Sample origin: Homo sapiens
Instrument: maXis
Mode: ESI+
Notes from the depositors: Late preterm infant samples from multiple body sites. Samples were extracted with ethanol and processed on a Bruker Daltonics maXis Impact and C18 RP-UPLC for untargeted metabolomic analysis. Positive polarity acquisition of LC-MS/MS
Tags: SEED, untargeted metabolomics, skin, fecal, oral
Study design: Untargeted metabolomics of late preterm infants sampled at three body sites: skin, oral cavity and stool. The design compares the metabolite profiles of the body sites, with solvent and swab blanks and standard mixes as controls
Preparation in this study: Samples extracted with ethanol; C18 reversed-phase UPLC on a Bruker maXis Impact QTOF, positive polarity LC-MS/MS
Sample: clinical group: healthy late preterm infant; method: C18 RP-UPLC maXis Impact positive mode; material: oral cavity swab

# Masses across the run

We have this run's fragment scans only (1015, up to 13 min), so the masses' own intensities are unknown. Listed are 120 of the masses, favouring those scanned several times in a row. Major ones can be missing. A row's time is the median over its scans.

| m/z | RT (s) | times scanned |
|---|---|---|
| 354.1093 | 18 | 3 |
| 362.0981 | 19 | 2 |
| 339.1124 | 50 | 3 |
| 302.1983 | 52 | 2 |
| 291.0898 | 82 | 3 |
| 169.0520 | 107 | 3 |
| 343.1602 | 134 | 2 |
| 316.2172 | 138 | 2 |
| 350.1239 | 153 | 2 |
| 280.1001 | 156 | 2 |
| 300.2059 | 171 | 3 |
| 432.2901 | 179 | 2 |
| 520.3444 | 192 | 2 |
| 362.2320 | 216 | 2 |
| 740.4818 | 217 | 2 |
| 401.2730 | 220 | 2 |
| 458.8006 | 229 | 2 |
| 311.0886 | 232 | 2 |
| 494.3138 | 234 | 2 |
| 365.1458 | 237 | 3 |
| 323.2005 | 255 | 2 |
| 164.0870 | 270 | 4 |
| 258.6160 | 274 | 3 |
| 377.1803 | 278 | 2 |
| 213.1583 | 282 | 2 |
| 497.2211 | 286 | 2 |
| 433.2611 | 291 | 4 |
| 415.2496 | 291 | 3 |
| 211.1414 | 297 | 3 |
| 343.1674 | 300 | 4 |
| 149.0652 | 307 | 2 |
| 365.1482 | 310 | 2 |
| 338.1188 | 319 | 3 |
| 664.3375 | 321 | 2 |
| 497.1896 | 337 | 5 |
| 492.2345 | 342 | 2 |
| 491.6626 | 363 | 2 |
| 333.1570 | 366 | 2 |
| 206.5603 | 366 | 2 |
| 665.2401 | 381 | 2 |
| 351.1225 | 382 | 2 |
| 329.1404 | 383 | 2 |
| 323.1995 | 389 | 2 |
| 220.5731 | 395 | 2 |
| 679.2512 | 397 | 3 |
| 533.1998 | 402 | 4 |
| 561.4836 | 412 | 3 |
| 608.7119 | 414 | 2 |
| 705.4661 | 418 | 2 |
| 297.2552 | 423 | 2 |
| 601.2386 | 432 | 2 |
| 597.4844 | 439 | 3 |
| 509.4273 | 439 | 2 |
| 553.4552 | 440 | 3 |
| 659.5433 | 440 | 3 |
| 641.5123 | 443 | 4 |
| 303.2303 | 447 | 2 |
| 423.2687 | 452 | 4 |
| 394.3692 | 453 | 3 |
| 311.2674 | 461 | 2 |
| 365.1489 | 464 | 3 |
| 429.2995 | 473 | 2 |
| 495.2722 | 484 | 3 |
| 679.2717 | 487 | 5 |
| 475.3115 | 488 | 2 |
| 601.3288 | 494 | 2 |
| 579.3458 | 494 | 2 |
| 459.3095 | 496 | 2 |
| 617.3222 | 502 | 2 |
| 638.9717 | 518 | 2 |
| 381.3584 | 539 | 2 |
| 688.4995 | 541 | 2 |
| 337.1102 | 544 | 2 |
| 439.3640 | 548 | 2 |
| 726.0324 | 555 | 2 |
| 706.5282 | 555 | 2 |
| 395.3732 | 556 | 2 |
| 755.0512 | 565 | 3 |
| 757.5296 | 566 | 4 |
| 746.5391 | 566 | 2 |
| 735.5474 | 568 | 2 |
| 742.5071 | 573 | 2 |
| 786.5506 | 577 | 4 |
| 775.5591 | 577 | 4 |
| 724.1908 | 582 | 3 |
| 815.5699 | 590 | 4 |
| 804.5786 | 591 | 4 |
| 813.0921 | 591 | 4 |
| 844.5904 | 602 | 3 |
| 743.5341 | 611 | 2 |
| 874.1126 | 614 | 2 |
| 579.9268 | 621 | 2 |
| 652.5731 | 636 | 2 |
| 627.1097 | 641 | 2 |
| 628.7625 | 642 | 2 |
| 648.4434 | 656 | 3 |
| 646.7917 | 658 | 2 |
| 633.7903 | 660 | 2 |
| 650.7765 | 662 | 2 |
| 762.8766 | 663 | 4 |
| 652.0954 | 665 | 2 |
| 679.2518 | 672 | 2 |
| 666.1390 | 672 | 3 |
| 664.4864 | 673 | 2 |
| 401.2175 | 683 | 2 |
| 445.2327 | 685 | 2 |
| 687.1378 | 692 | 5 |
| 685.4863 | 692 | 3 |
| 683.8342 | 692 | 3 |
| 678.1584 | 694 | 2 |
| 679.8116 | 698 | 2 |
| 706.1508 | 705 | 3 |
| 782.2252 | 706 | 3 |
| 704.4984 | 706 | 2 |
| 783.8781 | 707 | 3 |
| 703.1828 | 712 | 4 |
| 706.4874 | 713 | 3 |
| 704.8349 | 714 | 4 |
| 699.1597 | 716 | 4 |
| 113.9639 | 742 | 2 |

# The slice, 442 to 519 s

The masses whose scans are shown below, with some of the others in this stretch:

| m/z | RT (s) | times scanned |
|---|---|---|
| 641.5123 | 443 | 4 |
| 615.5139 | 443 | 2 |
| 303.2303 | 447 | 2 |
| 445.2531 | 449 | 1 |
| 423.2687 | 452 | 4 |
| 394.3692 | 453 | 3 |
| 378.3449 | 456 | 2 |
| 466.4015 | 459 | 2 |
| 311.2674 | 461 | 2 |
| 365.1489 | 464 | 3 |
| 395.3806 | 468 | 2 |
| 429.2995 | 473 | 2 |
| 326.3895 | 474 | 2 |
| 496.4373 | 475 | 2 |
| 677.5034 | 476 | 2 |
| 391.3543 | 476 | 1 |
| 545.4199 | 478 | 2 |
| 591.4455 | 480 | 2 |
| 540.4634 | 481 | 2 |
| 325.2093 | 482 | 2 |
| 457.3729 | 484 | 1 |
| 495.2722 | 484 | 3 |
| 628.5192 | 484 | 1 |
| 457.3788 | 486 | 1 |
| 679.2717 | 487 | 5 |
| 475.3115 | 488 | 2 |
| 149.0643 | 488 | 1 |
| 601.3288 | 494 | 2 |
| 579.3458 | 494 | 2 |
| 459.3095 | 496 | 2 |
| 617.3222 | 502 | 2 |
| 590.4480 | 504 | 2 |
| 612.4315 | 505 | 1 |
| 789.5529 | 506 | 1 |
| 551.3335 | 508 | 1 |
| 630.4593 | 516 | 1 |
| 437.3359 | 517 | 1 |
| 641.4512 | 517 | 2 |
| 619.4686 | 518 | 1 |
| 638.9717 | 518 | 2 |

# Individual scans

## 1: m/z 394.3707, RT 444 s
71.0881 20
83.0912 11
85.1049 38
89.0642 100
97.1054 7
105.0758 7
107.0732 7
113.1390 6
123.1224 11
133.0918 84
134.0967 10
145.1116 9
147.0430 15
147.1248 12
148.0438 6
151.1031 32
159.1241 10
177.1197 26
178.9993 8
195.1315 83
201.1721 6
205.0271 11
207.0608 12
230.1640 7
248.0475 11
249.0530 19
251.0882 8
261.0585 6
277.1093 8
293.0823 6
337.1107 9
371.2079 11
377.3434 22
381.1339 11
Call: Mass differences fit NH3 to 377.3434. Fragments with one fitting formula: 147.1248 C5H15N4O+. No formula scored well. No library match.

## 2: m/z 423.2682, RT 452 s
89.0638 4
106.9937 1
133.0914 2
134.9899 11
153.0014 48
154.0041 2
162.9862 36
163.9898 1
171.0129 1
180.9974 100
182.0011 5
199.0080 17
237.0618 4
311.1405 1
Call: Ranked ion formulas (unconfirmed): C23H39N2O3S+ 0.15. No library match.

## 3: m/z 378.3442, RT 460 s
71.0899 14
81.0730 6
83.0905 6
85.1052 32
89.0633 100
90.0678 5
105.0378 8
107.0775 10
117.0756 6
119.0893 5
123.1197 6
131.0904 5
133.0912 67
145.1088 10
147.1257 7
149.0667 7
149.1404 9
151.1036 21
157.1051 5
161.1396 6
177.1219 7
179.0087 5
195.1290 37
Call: Fragments with one fitting formula: 161.1396 C6H17N4O+, 149.1404 C5H17N4O+, 147.1257 C5H15N4O+. No formula scored well. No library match.

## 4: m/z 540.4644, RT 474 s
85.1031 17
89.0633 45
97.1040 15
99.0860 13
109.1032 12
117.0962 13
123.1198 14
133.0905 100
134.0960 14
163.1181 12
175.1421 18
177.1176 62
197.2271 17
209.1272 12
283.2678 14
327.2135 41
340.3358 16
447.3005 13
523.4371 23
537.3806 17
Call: Ion formula probably C32H62NO5+. A better scan would help confirm this.

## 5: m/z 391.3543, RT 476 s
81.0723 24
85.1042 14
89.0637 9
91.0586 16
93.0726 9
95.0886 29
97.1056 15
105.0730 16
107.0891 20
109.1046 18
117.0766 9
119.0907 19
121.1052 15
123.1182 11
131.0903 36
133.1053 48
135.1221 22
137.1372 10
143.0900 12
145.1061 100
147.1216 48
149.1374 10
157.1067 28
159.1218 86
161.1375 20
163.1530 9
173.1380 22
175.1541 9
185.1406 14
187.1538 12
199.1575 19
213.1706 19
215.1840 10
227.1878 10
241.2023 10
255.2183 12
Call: Fragments with one fitting formula: 123.1182 C9H15+. No formula scored well. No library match.

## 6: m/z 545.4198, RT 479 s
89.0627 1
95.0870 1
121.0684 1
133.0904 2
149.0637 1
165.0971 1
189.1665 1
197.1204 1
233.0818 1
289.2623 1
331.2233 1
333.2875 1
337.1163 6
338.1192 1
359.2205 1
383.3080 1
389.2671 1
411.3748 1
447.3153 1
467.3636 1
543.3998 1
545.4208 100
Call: Ion formula probably C32H58NaO5+. Another ion of the same compound would help confirm this.

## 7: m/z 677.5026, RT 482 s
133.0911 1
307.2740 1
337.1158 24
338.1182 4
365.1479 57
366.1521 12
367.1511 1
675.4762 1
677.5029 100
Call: Ion formula probably C38H70NaO8+. Another ion of the same compound would help confirm this.

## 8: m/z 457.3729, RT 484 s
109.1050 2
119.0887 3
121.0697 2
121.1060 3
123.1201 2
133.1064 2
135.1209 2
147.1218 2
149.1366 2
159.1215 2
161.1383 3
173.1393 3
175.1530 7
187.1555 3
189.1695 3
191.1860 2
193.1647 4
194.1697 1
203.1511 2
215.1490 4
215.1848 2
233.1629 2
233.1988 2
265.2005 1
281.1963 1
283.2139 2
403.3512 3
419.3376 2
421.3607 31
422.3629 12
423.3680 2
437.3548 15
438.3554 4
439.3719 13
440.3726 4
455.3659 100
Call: Ion formula probably C30H49O3+. This spectrum alone may not be enough to confirm it. Some main peaks are unassigned, so the spectrum may be mixed.

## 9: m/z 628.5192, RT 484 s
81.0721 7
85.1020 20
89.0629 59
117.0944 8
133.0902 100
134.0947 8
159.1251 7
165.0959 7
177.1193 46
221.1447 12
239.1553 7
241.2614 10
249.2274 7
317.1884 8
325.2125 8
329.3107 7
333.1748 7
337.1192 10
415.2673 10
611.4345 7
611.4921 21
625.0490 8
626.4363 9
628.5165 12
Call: Mass differences fit NH3 to 611.4921. Fragments with one fitting formula: 85.1020 C6H13+. No formula scored well. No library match.

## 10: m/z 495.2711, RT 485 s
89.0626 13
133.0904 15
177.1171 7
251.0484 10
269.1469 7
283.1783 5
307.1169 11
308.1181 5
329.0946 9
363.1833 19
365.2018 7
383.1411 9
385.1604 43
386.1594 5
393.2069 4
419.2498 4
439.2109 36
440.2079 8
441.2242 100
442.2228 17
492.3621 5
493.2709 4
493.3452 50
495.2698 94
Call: Ion formula probably C30H40O4P+. A better scan would help confirm this. Estimated probability 0.74.
Structure candidates for C30H39O4P [M+H]+, most likely first: tris(4-tert-butylphenyl) phosphate, CC(C)(C)c1ccc(OP(=O)(Oc2ccc(C(C)(C)C)cc2)Oc2ccc(C(C)(C)C)cc2)cc1: 0.22; tris[4-(2-methylpropyl)phenyl] phosphate, CC(C)Cc1ccc(OP(=O)(Oc2ccc(CC(C)C)cc2)Oc2ccc(CC(C)C)cc2)cc1: 0.08; Tris(tert-butylphenyl) phosphate, CC(C)(C)c1ccccc1OP(=O)(Oc1ccccc1C(C)(C)C)Oc1ccccc1C(C)(C)C: 0.03; something else: 0.67
Peak formulas, by exact mass: 329.0946: C18H18O4P+; 383.1411: C22H24O4P+; 385.1604: C22H26O4P+; 441.2242: C26H34O4P+; 495.2698: C30H40O4P+ precursor

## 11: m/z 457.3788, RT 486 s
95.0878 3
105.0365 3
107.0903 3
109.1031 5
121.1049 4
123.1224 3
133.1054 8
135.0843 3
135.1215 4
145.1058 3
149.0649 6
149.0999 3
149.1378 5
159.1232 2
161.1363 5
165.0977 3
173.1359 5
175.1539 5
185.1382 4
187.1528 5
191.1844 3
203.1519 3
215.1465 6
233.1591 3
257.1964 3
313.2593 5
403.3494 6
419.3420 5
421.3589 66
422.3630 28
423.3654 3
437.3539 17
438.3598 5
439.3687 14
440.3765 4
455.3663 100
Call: Mass differences fit H2O to 439.3687, 2 H2O to 421.3589. Ranked ion formulas (unconfirmed): C29H49N2O2+ 0.89. The first would be C29H48N2O2 as [M+H]+. Under C29H49N2O2+: fragment formulas: 439.3687 C29H47N2O+, 421.3589 C29H45N2+, 109.1031 C8H13+. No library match.

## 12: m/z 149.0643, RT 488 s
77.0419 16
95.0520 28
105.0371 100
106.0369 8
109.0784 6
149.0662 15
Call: Ranked ion formulas (unconfirmed): C6H13O2S+ 0.08. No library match.

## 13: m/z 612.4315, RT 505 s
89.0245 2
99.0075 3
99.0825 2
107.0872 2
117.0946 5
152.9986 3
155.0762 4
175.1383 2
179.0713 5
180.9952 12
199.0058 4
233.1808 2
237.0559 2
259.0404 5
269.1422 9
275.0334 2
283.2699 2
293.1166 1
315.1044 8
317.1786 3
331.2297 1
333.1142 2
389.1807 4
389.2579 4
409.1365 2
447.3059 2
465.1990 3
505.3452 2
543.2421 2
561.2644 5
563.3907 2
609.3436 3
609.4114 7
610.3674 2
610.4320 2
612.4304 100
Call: Fragments with one fitting formula: 107.0872 C8H11+, 99.0825 C6H11O+. No formula scored well. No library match.

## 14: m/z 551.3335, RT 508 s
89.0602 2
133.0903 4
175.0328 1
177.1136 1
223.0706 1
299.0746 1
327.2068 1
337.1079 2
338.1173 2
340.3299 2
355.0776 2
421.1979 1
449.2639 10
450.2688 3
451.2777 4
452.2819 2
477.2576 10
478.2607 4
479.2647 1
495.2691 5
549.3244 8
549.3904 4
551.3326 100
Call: Ion formula probably C33H44FN2O4+. A better scan would help confirm this. Estimated probability 0.72.
Structure candidates for C33H43FN2O4 [M+H]+, most likely first: Cc1nc2c(cc(C3CCC(C)(C)CC3)n2C)c(-c2cc(F)c3c(c2C)CCCO3)c1C(OC(C)(C)C)C(=O)O: 0.27; something else: 0.73
Peak formulas, by exact mass: 223.0706: C10H11N2O4+; 338.1173: C20H17FNO3+; 421.1979: C25H26FN2O3+; 452.2819: C28H38NO4+; 477.2576: C29H34FN2O3+; 495.2691: C29H36FN2O4+; 551.3326: C33H44FN2O4+ precursor

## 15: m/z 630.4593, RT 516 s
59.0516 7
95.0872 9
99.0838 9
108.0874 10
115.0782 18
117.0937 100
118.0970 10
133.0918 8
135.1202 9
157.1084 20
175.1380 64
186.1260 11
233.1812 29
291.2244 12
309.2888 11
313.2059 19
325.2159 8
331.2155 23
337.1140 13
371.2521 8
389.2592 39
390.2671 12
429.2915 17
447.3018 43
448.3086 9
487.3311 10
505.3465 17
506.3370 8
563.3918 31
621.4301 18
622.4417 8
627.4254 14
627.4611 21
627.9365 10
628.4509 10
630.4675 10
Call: Ion formula probably C32H65NNaO9+. Another ion of the same compound would help confirm this. Some main peaks are unassigned, so the spectrum may be mixed.

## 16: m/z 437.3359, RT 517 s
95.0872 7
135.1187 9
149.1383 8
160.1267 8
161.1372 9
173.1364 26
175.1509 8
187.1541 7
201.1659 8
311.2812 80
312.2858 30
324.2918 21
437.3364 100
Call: Fragments with one fitting formula: 149.1383 C5H17N4O+, 135.1187 C10H15+, 95.0872 C7H11+. No formula scored well. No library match.

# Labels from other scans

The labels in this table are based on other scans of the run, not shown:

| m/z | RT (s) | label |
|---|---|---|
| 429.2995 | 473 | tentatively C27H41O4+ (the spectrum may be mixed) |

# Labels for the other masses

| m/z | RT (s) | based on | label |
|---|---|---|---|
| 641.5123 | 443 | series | probably a PEG-type polymer or detergent, in a series 44.026 Da apart in neutral mass |
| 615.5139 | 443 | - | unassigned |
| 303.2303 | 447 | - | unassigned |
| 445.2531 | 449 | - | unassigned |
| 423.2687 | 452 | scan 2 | unassigned |
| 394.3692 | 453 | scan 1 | unassigned |
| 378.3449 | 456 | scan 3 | unassigned |
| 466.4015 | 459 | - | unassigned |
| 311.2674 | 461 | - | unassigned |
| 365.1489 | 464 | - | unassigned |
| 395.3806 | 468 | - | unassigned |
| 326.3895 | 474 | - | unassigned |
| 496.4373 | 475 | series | probably a PEG-type polymer or detergent, in a series 44.026 Da apart in neutral mass |
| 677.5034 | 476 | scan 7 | tentatively C38H70NaO8+ |
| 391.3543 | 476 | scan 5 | unassigned |
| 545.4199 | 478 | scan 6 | tentatively C32H58NaO5+ |
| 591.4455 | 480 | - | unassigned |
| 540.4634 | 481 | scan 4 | tentatively C32H62NO5+, in a PEG-type series, so probably a contaminant |
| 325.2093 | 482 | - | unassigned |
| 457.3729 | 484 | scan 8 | tentatively C30H49O3+ (the spectrum may be mixed) |
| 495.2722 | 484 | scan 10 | tentatively C30H40O4P+ |
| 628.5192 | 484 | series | probably a PEG-type polymer or detergent, in a series 44.026 Da apart in neutral mass |
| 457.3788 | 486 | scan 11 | unassigned |
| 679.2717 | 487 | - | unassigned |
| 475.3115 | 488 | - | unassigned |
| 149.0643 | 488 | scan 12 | unassigned |
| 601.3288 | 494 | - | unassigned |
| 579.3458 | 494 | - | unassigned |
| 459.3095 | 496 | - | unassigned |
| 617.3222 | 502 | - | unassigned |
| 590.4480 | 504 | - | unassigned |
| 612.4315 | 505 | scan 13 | unassigned |
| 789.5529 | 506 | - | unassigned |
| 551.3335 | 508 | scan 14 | tentatively C33H44FN2O4+ |
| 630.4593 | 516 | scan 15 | tentatively C32H65NNaO9+ (the spectrum may be mixed) |
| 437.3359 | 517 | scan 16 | unassigned |
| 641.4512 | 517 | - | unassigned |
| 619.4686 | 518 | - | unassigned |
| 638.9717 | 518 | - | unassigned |